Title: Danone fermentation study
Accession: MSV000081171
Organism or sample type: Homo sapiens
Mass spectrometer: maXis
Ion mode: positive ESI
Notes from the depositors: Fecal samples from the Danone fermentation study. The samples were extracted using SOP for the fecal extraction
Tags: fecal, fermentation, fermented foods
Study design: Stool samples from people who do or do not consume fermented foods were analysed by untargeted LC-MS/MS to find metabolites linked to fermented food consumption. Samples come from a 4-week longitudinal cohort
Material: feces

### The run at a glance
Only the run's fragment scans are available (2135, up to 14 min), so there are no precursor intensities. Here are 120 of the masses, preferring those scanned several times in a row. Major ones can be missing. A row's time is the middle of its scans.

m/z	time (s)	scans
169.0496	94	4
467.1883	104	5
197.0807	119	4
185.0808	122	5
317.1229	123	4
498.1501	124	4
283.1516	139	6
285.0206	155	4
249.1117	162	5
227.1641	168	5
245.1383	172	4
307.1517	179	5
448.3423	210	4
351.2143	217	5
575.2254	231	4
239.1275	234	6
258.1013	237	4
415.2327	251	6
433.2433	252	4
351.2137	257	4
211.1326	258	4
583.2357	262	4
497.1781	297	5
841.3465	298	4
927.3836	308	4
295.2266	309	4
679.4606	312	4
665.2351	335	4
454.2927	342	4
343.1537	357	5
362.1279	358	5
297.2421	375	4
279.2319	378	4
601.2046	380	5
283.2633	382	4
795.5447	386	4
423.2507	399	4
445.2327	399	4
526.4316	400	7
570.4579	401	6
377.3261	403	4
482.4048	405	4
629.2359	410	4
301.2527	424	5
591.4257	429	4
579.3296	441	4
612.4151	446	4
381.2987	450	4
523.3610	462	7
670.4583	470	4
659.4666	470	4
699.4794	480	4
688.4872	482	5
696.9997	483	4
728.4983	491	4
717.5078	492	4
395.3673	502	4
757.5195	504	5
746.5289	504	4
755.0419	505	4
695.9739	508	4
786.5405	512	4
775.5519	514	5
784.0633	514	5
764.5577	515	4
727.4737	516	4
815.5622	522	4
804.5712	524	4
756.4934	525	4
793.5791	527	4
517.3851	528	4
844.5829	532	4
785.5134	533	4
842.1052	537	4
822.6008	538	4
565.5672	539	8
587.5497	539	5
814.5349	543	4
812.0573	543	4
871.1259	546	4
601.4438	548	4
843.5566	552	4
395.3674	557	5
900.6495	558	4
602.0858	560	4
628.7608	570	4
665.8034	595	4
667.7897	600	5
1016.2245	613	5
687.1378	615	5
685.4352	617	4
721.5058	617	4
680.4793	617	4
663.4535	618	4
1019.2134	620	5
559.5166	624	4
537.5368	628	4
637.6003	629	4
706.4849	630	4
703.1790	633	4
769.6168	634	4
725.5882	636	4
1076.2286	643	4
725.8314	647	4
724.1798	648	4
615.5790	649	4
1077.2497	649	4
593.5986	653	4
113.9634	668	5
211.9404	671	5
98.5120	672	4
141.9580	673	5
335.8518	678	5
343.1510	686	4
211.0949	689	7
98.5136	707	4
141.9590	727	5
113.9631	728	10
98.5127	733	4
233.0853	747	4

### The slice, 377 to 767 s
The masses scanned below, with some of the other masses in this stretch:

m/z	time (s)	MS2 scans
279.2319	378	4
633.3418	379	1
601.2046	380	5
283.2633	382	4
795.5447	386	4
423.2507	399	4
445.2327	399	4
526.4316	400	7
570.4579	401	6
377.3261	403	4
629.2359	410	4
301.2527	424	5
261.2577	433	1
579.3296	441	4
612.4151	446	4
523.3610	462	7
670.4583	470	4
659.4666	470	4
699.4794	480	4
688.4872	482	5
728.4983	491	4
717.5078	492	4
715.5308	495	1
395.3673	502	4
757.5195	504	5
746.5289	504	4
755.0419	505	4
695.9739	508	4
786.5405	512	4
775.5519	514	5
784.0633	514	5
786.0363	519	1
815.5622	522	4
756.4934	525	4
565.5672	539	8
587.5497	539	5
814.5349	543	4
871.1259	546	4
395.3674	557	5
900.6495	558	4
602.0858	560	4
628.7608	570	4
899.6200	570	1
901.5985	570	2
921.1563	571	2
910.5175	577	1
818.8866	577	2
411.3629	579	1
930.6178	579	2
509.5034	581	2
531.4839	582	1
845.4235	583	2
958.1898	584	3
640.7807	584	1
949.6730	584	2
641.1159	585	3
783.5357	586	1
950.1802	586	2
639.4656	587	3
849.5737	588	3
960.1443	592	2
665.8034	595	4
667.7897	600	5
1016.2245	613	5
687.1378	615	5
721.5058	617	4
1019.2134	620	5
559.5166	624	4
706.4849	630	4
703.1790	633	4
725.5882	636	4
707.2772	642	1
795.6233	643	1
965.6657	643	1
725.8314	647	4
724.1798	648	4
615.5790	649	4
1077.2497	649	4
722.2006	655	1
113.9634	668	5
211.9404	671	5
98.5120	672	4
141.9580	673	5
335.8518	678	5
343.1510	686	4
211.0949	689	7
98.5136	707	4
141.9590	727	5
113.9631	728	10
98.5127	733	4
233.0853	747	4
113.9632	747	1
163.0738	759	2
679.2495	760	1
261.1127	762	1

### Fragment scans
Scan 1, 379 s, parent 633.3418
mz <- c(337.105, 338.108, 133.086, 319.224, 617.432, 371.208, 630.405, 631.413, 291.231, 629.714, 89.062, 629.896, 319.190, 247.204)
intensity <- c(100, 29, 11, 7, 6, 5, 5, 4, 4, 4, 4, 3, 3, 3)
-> Best ion formula, uncertain: C36H50NaO8+.
Assigned peaks: m/z 319.224 C18H32NaO3+ | m/z 291.231 C19H31O2+

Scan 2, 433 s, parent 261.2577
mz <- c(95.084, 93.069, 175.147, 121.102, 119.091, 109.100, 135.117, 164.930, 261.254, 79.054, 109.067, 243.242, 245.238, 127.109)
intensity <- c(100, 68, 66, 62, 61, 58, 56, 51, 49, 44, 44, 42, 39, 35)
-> Best ion formula, uncertain: C19H33+.

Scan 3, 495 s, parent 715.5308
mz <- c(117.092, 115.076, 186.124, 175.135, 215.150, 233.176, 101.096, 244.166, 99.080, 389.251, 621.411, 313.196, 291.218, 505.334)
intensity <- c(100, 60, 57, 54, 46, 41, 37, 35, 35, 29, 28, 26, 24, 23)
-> Small ions: 117.092 C6H13O2+, 115.076 C6H11O2+, 101.096 C6H13O+.

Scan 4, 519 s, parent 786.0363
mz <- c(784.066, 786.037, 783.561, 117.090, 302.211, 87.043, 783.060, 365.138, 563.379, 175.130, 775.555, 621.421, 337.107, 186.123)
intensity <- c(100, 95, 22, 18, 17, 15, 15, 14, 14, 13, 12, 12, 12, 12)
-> Small ions: 87.043 C4H7O2+.

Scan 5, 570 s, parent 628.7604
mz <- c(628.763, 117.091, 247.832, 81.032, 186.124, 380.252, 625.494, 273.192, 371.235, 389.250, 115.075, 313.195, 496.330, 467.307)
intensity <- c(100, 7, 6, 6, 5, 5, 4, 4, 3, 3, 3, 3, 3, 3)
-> Reads as inorganic or metal-containing ion. A better scan would help confirm this.

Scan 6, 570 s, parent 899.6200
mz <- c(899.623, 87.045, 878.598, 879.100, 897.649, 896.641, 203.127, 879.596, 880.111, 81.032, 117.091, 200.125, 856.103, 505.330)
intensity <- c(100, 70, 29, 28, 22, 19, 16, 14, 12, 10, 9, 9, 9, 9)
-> Small ions: 117.091 C6H13O2+, 87.045 C4H7O2+.

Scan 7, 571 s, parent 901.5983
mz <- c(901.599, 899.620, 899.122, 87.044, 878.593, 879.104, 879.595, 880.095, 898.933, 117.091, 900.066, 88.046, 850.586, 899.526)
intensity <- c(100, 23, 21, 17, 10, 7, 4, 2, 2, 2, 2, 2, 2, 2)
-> Small ions: 87.044 C4H7O2+.

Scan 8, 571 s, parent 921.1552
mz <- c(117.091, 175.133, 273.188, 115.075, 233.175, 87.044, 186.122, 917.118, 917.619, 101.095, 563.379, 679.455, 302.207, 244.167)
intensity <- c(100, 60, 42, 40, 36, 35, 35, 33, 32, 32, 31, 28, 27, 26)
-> Small ions: 117.091 C6H13O2+, 87.044 C4H7O2+.

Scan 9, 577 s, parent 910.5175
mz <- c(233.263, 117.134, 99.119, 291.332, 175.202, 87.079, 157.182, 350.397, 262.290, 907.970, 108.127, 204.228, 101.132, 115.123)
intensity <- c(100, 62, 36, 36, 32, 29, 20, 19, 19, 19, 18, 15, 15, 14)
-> Small ions: 115.123 C6H15N2+, 101.132 C7H17+.

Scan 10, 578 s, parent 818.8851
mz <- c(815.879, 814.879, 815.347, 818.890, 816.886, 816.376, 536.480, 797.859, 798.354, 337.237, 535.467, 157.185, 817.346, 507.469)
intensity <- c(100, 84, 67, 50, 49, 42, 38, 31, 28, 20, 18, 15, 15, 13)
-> Not annotated.

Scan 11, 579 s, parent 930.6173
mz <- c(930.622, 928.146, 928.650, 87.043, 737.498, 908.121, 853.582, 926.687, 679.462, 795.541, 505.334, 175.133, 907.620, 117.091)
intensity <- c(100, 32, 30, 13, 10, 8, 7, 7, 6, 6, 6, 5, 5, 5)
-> Small ions: 87.043 C4H7O2+.

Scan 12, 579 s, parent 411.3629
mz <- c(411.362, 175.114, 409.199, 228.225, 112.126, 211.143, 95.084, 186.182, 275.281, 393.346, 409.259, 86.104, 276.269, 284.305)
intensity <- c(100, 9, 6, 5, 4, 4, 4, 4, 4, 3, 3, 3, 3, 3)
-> Composition C29H47O+; not identified further. A better scan would help confirm this.

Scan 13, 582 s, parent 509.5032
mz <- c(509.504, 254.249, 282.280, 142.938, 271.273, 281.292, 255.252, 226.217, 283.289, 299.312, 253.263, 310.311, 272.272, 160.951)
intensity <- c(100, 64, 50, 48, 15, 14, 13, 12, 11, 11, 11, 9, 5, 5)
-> Tentatively N-[2-(tetradecanoylamino)ethyl]hexadecanamide, CCCCCCCCCCCCCCCC(=O)NCCNC(=O)CCCCCCCCCCCCC or a related isomer (C32H64N2O2, [M+H]+). A better scan would help confirm this.
Assigned peaks: m/z 509.504 C32H65N2O2+ precursor | m/z 310.311 C20H40NO+ | m/z 282.280 C18H36NO+ | m/z 271.273 C16H35N2O+ | m/z 254.249 C16H32NO+ | m/z 253.263 C16H33N2+ | m/z 226.217 C14H28NO+

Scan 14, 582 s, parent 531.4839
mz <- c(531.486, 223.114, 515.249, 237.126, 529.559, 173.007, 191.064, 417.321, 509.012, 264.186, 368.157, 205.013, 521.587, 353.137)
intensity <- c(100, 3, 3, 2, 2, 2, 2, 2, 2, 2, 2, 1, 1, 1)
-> Appears at about the same time as scan 13, and the two masses fit one molecule, C32H64N2O2, as [M+H]+ there and [M+Na]+ here. So this ion is probably C32H64N2NaO2+.

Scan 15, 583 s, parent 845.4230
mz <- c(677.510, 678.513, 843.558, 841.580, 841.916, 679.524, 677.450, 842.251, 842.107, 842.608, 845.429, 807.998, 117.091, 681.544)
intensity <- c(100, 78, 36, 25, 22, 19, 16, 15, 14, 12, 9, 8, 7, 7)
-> Small ions: 117.091 C6H13O2+.

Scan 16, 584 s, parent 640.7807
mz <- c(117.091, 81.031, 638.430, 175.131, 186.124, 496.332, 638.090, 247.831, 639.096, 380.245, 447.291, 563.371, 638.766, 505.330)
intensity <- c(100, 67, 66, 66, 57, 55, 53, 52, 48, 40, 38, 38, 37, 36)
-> Small ions: 117.091 C6H13O2+.

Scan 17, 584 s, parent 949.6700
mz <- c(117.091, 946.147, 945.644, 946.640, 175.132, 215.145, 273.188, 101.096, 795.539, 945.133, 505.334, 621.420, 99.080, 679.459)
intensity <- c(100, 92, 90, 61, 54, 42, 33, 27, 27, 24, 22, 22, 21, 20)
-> Small ions: 117.091 C6H13O2+, 101.096 C6H13O+.

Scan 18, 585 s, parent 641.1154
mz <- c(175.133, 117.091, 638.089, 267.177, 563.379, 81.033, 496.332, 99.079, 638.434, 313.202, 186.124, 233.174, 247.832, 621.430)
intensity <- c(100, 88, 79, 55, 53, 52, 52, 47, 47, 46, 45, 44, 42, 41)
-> Best ion formula, uncertain: C30H25O16+. A better scan would help confirm this. Some main peaks are unassigned, so the spectrum may be mixed.

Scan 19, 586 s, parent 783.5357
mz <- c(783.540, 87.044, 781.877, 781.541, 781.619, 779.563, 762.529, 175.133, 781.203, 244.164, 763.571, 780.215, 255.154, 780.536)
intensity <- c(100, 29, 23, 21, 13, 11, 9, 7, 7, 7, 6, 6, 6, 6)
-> Small ions: 87.044 C4H7O2+.

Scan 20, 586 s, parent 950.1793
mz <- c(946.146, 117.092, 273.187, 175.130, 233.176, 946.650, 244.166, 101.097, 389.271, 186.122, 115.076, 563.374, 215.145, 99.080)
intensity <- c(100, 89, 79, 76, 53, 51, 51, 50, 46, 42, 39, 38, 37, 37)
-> Small ions: 117.092 C6H13O2+, 115.076 C6H11O2+.

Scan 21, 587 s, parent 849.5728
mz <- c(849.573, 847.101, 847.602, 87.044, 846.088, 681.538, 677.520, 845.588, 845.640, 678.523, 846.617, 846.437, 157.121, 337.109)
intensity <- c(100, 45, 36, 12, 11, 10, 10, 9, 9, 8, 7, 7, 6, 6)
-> Small ions: 87.044 C4H7O2+.

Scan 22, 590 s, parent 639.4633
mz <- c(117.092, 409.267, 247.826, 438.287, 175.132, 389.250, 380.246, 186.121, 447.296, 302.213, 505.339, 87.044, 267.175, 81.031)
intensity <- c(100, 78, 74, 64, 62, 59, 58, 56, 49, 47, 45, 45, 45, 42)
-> Small ions: 87.044 C4H7O2+.

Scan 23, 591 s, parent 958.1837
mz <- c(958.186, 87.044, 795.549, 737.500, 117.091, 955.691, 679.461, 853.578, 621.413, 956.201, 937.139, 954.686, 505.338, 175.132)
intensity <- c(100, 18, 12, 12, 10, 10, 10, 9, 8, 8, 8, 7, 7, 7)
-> Small ions: 117.091 C6H13O2+, 87.044 C4H7O2+.

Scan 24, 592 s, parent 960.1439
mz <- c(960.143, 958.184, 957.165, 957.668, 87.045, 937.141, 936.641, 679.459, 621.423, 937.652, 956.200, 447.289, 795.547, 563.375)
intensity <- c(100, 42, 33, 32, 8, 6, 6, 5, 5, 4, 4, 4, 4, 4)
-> Small ions: 87.045 C4H7O2+.

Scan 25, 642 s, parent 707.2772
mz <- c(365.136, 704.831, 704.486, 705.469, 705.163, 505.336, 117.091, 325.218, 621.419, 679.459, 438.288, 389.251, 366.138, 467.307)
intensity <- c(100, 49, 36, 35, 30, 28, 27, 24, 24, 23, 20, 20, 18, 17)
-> Small ions: 117.091 C6H13O2+.

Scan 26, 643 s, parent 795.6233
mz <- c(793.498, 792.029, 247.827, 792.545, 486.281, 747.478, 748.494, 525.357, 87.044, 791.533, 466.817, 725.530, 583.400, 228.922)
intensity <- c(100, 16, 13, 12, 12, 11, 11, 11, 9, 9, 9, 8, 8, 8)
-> Small ions: 87.044 C4H7O2+.

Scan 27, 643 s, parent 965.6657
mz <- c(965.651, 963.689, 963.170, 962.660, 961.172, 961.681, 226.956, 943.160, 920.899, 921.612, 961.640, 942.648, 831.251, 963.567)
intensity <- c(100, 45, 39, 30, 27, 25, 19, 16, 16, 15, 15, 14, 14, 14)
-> No confident match or formula.

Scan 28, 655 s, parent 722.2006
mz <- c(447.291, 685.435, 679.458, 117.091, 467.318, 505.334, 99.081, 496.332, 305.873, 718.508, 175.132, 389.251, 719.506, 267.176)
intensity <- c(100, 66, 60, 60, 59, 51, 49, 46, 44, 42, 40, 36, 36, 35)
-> Small ions: 117.091 C6H13O2+, 99.081 C6H11O+.

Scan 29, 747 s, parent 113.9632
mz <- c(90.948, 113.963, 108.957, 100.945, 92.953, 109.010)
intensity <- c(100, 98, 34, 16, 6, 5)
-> Reads as iron adduct ion (FeC2H4NO+). A better scan would help confirm this.

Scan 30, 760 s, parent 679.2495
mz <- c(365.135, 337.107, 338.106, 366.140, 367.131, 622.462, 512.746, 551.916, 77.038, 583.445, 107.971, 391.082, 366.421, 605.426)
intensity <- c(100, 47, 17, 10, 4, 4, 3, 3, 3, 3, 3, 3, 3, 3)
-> Candidate ion formulas, none certain: C35H39N2O12+, score 0.08.

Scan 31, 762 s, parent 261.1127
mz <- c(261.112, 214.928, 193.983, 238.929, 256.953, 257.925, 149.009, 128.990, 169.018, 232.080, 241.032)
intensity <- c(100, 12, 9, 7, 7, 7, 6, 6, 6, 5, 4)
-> Best ion formula, uncertain: C15H17O4+. A better scan would help confirm this.

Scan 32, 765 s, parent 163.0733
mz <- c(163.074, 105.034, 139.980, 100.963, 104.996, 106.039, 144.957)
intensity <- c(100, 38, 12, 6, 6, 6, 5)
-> Best ion formula, uncertain: C8H12NaO2+.

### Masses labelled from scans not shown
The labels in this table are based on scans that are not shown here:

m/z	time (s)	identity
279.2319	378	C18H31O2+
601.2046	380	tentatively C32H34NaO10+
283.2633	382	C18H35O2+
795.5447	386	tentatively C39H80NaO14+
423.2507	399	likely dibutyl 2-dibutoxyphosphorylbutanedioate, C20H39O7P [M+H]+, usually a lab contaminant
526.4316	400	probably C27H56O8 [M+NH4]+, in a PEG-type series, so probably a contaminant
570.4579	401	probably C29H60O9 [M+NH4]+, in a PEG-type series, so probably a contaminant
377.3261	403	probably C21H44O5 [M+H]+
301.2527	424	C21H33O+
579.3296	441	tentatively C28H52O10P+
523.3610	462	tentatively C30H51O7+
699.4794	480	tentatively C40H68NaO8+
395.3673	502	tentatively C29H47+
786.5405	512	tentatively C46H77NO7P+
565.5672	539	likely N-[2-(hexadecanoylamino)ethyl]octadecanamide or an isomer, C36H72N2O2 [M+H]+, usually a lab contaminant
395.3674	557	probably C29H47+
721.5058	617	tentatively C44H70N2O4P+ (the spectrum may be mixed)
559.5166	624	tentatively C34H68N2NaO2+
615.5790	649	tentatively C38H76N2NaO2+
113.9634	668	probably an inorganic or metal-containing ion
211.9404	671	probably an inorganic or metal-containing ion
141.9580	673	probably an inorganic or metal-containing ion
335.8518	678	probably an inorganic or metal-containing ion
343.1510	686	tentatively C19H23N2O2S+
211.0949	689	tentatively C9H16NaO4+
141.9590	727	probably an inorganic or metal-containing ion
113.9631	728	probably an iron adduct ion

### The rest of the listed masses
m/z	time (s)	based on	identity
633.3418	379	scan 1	tentatively C36H50NaO8+
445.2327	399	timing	probably [M+Na]+ of the molecule that gives 423.2507 (likely dibutyl 2-dibutoxyphosphorylbutanedioate), usually a lab contaminant
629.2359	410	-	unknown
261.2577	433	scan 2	tentatively C19H33+
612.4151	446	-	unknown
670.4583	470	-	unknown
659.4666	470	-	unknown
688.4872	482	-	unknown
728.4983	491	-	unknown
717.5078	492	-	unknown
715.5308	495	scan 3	unknown
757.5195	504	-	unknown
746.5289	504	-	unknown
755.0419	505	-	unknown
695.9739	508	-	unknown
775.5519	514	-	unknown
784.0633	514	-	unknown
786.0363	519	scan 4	unknown
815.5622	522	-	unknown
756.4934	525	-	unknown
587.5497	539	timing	probably [M+Na]+ of the molecule that gives 565.5672 (likely N-[2-(hexadecanoylamino)ethyl]octadecanamide or an isomer), usually a lab contaminant
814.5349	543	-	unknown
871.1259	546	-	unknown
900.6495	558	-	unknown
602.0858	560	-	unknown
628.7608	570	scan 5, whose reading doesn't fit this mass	unknown
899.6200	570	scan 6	unknown
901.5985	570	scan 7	unknown
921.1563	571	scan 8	unknown
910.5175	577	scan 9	unknown
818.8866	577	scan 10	unknown
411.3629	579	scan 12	probably C29H47O+
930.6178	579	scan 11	unknown
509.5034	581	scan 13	tentatively N-[2-(tetradecanoylamino)ethyl]hexadecanamide or an isomer, C32H64N2O2 [M+H]+, usually a lab contaminant
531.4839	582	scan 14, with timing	probably [M+Na]+ of the molecule that gives 509.5034 (C32H64N2O2), usually a lab contaminant
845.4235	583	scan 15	unknown
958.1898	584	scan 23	unknown
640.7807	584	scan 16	unknown
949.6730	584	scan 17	unknown
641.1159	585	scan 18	tentatively C30H25O16+ (the spectrum may be mixed)
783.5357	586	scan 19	unknown
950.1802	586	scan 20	unknown
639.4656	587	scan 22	unknown
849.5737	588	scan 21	unknown
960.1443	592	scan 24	unknown
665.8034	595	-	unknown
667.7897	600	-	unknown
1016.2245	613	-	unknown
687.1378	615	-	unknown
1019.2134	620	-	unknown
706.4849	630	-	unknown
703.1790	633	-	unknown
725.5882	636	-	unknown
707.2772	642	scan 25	unknown
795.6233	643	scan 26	unknown
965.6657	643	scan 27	unknown
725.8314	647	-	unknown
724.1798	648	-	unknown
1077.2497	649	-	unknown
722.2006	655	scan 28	unknown
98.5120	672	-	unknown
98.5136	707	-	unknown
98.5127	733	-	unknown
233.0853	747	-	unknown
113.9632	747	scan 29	probably an iron adduct ion
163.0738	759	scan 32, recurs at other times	tentatively C8H12NaO2+ (perhaps background, or a peak's tail)
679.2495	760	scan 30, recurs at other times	unknown (perhaps background, or a peak's tail)
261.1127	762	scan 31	tentatively C15H17O4+

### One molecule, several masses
- At 399 s, 2 masses probably come from one molecule, likely dibutyl 2-dibutoxyphosphorylbutanedioate (C20H39O7P), usually a lab contaminant: 423.2507 [M+H]+ and 445.2327 [M+Na]+.
- At 539 s, 2 masses probably come from one molecule, likely N-[2-(hexadecanoylamino)ethyl]octadecanamide or an isomer (C36H72N2O2), usually a lab contaminant: 565.5672 [M+H]+ and 587.5497 [M+Na]+.
- At 581 s, 2 masses probably come from one molecule, tentatively N-[2-(tetradecanoylamino)ethyl]hexadecanamide or an isomer (C32H64N2O2), usually a lab contaminant: 509.5034 [M+H]+ and 531.4839 [M+Na]+.